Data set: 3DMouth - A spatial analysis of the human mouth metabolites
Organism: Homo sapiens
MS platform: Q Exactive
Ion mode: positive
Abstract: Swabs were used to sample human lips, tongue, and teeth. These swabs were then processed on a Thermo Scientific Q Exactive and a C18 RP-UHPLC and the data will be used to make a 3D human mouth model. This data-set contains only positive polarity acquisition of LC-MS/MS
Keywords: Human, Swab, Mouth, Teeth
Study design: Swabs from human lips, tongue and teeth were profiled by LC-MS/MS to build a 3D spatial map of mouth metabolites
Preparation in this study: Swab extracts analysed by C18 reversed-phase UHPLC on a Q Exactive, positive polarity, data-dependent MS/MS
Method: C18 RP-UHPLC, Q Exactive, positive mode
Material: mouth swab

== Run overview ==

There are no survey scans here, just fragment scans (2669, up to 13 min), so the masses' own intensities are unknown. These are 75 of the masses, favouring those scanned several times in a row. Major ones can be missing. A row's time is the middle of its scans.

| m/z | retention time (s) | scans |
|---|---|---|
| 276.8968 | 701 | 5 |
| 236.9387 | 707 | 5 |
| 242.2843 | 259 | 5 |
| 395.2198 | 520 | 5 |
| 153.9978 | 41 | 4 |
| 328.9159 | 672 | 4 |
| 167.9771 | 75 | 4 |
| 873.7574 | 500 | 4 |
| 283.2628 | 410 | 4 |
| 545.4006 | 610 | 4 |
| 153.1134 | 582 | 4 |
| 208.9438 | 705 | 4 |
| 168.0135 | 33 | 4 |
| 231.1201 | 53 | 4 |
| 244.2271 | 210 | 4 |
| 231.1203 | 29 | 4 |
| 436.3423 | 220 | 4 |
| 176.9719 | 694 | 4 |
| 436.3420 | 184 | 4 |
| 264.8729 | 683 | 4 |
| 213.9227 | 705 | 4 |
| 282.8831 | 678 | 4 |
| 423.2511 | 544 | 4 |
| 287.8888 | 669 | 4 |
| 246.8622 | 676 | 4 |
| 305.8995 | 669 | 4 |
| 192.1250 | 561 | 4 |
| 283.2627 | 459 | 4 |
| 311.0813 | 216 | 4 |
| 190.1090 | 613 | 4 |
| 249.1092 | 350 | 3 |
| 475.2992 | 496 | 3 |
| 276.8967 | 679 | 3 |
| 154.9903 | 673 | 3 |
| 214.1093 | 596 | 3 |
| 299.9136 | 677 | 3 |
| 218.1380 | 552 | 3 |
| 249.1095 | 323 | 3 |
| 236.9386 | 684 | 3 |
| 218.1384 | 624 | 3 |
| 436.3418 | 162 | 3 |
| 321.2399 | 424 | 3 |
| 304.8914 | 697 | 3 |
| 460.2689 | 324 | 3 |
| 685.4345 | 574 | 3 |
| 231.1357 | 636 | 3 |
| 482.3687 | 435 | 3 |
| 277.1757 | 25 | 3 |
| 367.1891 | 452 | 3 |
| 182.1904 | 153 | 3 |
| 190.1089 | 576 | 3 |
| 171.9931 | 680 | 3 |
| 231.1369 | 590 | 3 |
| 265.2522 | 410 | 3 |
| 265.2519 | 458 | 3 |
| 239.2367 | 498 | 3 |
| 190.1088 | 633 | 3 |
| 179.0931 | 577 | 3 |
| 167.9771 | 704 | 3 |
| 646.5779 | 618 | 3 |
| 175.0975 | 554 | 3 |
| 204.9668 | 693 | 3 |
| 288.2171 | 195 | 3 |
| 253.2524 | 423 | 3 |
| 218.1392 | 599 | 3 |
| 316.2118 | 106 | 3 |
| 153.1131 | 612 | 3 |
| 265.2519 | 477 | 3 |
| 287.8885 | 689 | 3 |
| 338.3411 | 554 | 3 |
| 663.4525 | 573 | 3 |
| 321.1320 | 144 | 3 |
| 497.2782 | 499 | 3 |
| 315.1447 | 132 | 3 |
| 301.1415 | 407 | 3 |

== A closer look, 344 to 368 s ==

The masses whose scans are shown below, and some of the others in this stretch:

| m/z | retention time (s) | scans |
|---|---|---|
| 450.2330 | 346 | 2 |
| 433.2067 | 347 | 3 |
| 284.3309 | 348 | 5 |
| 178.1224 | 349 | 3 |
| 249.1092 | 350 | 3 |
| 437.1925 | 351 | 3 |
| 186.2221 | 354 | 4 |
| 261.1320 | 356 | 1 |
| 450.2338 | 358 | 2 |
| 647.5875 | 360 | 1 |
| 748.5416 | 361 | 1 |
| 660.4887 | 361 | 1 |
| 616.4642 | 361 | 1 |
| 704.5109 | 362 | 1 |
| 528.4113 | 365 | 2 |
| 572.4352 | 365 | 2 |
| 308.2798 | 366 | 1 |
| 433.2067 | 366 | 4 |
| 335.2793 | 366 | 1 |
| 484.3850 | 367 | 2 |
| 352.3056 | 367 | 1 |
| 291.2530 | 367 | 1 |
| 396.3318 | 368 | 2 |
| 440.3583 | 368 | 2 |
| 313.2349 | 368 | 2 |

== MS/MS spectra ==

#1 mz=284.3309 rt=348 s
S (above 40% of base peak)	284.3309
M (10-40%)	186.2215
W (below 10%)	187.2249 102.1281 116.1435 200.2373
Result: Best ion formula, uncertain: C19H42N+. Confidence 0.77.
Assigned peaks:
102.1281 = C6H16N+
116.1435 = C7H18N+
186.2215 = C12H28N+ loss of C7H14
200.2373 = C13H30N+ loss of C6H12
284.3309 = C19H42N+ (precursor)

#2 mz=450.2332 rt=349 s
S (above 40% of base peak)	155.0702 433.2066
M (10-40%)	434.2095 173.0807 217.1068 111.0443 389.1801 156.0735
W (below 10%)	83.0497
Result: Likely 1,4,7,14,17,20-hexaoxacyclohexacosane-8,13,21,26-tetrone, O=C1CCCCC(=O)OCCOCCOC(=O)CCCCC(=O)OCCOCCO1 (C20H32O10, [M+NH4]+). Confidence 0.74. Likely class: Carboxylic acids and derivatives.
Assigned peaks:
83.0497 = C5H7O+
111.0443 = C6H7O2+
173.0807 = C8H13O4+
217.1068 = C10H17O5+
389.1801 = C18H29O9+ loss of C2H7NO
433.2066 = C20H33O10+ loss of NH3
Structure candidates for C20H32O10 [M+NH4]+, most likely first:
1,4,7,14,17,20-hexaoxacyclohexacosane-8,13,21,26-tetrone, O=C1CCCCC(=O)OCCOCCOC(=O)CCCCC(=O)OCCOCCO1 (74%)
none of these (26%)

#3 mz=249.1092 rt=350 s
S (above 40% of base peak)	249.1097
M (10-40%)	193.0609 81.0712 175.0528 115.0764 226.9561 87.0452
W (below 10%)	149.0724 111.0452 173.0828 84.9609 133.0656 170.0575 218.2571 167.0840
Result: Best ion formula, uncertain: C12H18NaO4+. A better scan would help confirm this.

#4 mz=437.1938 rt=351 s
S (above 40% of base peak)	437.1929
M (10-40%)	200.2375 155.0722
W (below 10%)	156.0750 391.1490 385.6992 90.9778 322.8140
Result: Best ion formula, uncertain: C24H30NaO6+. A better scan would help confirm this.

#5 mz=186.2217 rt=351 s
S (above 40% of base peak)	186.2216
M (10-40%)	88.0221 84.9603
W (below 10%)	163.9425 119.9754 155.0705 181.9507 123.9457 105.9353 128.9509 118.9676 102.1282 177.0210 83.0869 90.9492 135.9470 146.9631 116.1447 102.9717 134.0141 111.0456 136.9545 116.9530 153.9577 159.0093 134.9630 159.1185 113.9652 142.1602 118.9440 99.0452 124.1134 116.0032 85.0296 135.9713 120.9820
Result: Best ion formula, uncertain: C12H28N+. May be an in-source fragment.

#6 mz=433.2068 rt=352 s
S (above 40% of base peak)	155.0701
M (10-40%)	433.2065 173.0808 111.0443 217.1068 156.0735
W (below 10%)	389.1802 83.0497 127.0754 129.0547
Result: [M+H]+ of C20H32O10; best candidate, uncertain: 1,4,7,14,17,20-hexaoxacyclohexacosane-8,13,21,26-tetrone, O=C1CCCCC(=O)OCCOCCOC(=O)CCCCC(=O)OCCOCCO1. Confidence 0.67. Likely class: Carboxylic acids and derivatives.
Assigned peaks:
83.0497 = C5H7O+
111.0443 = C6H7O2+
127.0754 = C7H11O2+
129.0547 = C6H9O3+
173.0808 = C8H13O4+
217.1068 = C10H17O5+
389.1802 = C18H29O9+ loss of C2H4O
433.2065 = C20H33O10+ (precursor)
Structure candidates for C20H32O10 [M+H]+, most likely first:
1,4,7,14,17,20-hexaoxacyclohexacosane-8,13,21,26-tetrone, O=C1CCCCC(=O)OCCOCCOC(=O)CCCCC(=O)OCCOCCO1 (67%)
none of these (33%)

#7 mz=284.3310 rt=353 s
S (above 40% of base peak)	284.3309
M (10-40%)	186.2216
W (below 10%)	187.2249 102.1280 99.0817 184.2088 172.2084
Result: Best ion formula, uncertain: C19H42N+. Confidence 0.77.
Assigned peaks:
102.1280 = C6H16N+
186.2216 = C12H28N+ loss of C7H14
284.3309 = C19H42N+ (precursor)

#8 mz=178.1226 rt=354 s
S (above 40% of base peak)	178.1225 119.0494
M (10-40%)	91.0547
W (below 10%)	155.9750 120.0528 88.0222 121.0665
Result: The ion is C11H16NO+. A better scan would help confirm this. Confidence 0.97.
Assigned peaks:
91.0547 = C7H7+ loss of C4H9NO
119.0494 = C8H7O+ loss of C3H9N
121.0665 = C8H9O+ loss of C3H7N
178.1225 = C11H16NO+ (precursor)

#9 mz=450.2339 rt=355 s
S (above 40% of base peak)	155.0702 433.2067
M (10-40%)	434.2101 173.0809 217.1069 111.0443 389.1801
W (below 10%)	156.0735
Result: Likely 1,4,7,14,17,20-hexaoxacyclohexacosane-8,13,21,26-tetrone, O=C1CCCCC(=O)OCCOCCOC(=O)CCCCC(=O)OCCOCCO1 (C20H32O10, [M+NH4]+). Confidence 0.74. Likely class: Carboxylic acids and derivatives.
Assigned peaks:
111.0443 = C6H7O2+
173.0809 = C8H13O4+
217.1069 = C10H17O5+
389.1801 = C18H29O9+ loss of C2H7NO
433.2067 = C20H33O10+ loss of NH3
Structure candidates for C20H32O10 [M+NH4]+, most likely first:
1,4,7,14,17,20-hexaoxacyclohexacosane-8,13,21,26-tetrone, O=C1CCCCC(=O)OCCOCCOC(=O)CCCCC(=O)OCCOCCO1 (74%)
none of these (26%)

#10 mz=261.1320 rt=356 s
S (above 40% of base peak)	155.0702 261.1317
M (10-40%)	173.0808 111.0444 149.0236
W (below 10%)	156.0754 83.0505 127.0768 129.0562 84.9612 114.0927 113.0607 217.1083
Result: Reads as magnesium adduct ion (MgC12H19N3O2+). Confidence 0.65.

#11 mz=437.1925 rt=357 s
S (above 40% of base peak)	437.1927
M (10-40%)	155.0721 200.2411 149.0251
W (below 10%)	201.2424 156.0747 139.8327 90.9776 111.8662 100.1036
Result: Best ion formula, uncertain: C24H30NaO6+. A better scan would help confirm this.

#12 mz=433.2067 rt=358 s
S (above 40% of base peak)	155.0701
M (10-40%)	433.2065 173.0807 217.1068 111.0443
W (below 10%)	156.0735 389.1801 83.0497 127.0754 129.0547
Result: [M+H]+ of C20H32O10; best candidate, uncertain: 1,4,7,14,17,20-hexaoxacyclohexacosane-8,13,21,26-tetrone, O=C1CCCCC(=O)OCCOCCOC(=O)CCCCC(=O)OCCOCCO1. Confidence 0.67. Likely class: Carboxylic acids and derivatives.
Assigned peaks:
83.0497 = C5H7O+
111.0443 = C6H7O2+
127.0754 = C7H11O2+
129.0547 = C6H9O3+
173.0807 = C8H13O4+
217.1068 = C10H17O5+
389.1801 = C18H29O9+ loss of C2H4O
433.2065 = C20H33O10+ (precursor)
Structure candidates for C20H32O10 [M+H]+, most likely first:
1,4,7,14,17,20-hexaoxacyclohexacosane-8,13,21,26-tetrone, O=C1CCCCC(=O)OCCOCCOC(=O)CCCCC(=O)OCCOCCO1 (67%)
none of these (33%)

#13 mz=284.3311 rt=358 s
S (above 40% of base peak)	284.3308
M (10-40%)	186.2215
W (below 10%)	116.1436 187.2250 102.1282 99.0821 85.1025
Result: Best ion formula, uncertain: C19H42N+. Confidence 0.77.
Assigned peaks:
85.1025 = C6H13+
102.1282 = C6H16N+
116.1436 = C7H18N+
186.2215 = C12H28N+ loss of C7H14
284.3308 = C19H42N+ (precursor)

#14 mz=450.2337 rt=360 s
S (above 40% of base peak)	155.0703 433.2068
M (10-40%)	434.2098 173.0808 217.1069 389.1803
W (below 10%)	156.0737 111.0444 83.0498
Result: Likely 1,4,7,14,17,20-hexaoxacyclohexacosane-8,13,21,26-tetrone, O=C1CCCCC(=O)OCCOCCOC(=O)CCCCC(=O)OCCOCCO1 (C20H32O10, [M+NH4]+). Confidence 0.74. Likely class: Carboxylic acids and derivatives.
Assigned peaks:
83.0498 = C5H7O+
111.0444 = C6H7O2+
173.0808 = C8H13O4+
217.1069 = C10H17O5+
389.1803 = C18H29O9+ loss of C2H7NO
433.2068 = C20H33O10+ loss of NH3
Structure candidates for C20H32O10 [M+NH4]+, most likely first:
1,4,7,14,17,20-hexaoxacyclohexacosane-8,13,21,26-tetrone, O=C1CCCCC(=O)OCCOCCOC(=O)CCCCC(=O)OCCOCCO1 (74%)
none of these (26%)

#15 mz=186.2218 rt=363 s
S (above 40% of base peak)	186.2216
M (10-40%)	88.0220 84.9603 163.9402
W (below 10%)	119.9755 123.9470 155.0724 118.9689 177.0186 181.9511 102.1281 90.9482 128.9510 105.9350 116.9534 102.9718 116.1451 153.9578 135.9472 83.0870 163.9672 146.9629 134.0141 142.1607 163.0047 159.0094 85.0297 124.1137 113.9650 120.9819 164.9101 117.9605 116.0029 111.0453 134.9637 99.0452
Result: Best ion formula, uncertain: C12H28N+. May be an in-source fragment.

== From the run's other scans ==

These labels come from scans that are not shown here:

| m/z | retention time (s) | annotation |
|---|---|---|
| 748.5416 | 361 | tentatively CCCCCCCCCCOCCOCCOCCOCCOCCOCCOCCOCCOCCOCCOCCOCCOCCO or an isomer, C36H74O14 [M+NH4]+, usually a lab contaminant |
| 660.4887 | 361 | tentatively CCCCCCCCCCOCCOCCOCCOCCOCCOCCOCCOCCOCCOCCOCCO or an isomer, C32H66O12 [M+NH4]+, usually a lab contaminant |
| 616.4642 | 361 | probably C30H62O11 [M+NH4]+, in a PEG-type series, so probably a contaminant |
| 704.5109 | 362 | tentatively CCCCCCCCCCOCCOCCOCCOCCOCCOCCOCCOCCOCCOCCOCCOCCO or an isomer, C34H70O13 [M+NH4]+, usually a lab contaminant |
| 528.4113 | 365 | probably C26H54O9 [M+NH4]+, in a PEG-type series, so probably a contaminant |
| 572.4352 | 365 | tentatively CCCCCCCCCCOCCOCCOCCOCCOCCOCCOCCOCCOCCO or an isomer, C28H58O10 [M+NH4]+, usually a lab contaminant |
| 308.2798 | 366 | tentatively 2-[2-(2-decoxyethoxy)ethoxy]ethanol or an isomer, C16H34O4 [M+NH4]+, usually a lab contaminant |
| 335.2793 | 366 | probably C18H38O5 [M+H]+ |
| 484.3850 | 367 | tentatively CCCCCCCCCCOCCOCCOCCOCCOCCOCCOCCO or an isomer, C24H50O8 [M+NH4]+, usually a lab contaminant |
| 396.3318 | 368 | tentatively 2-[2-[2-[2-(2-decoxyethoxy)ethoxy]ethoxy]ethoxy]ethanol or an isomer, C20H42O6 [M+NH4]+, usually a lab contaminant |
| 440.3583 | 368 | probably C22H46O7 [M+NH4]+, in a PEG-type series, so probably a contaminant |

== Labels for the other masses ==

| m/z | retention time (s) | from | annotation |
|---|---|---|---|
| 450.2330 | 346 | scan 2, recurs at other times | likely 1,4,7,14,17,20-hexaoxacyclohexacosane-8,13,21,26-tetrone, C20H32O10 [M+NH4]+, usually a lab contaminant (perhaps background, or a peak's tail) |
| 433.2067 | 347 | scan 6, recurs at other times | tentatively 1,4,7,14,17,20-hexaoxacyclohexacosane-8,13,21,26-tetrone, C20H32O10 [M+H]+, usually a lab contaminant (perhaps background, or a peak's tail) |
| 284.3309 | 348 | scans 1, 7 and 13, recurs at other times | tentatively C19H42N+ (perhaps background, or a peak's tail) |
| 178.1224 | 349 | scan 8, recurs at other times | probably C11H16NO+ (perhaps background, or a peak's tail) |
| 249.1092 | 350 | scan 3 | tentatively C12H18NaO4+ |
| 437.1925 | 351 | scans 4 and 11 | tentatively C24H30NaO6+ |
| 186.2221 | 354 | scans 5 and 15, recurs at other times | tentatively C12H28N+ (perhaps background, or a peak's tail) |
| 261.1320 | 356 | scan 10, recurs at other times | probably a magnesium adduct ion (perhaps background, or a peak's tail) |
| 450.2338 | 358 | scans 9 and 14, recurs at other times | likely 1,4,7,14,17,20-hexaoxacyclohexacosane-8,13,21,26-tetrone, C20H32O10 [M+NH4]+, usually a lab contaminant (perhaps background, or a peak's tail) |
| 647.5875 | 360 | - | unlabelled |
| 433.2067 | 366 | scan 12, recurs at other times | tentatively 1,4,7,14,17,20-hexaoxacyclohexacosane-8,13,21,26-tetrone, C20H32O10 [M+H]+, usually a lab contaminant (perhaps background, or a peak's tail) |
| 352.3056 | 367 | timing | probably [M+NH4]+ of the molecule that gives 335.2793 (C18H38O5) |
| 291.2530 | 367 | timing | probably [M+H]+ of the molecule that gives 308.2798 (tentatively 2-[2-(2-decoxyethoxy)ethoxy]ethanol or an isomer), usually a lab contaminant |
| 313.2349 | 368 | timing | probably [M+Na]+ of the molecule that gives 308.2798 (tentatively 2-[2-(2-decoxyethoxy)ethoxy]ethanol or an isomer), usually a lab contaminant |

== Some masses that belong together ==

- At 366 s, 3 masses probably come from one molecule, tentatively 2-[2-(2-decoxyethoxy)ethoxy]ethanol or an isomer (C16H34O4), usually a lab contaminant: 308.2798 [M+NH4]+, 291.2530 [M+H]+ and 313.2349 [M+Na]+.
- At 366 s, 2 masses probably come from one molecule, C18H38O5: 335.2793 [M+H]+ and 352.3056 [M+NH4]+.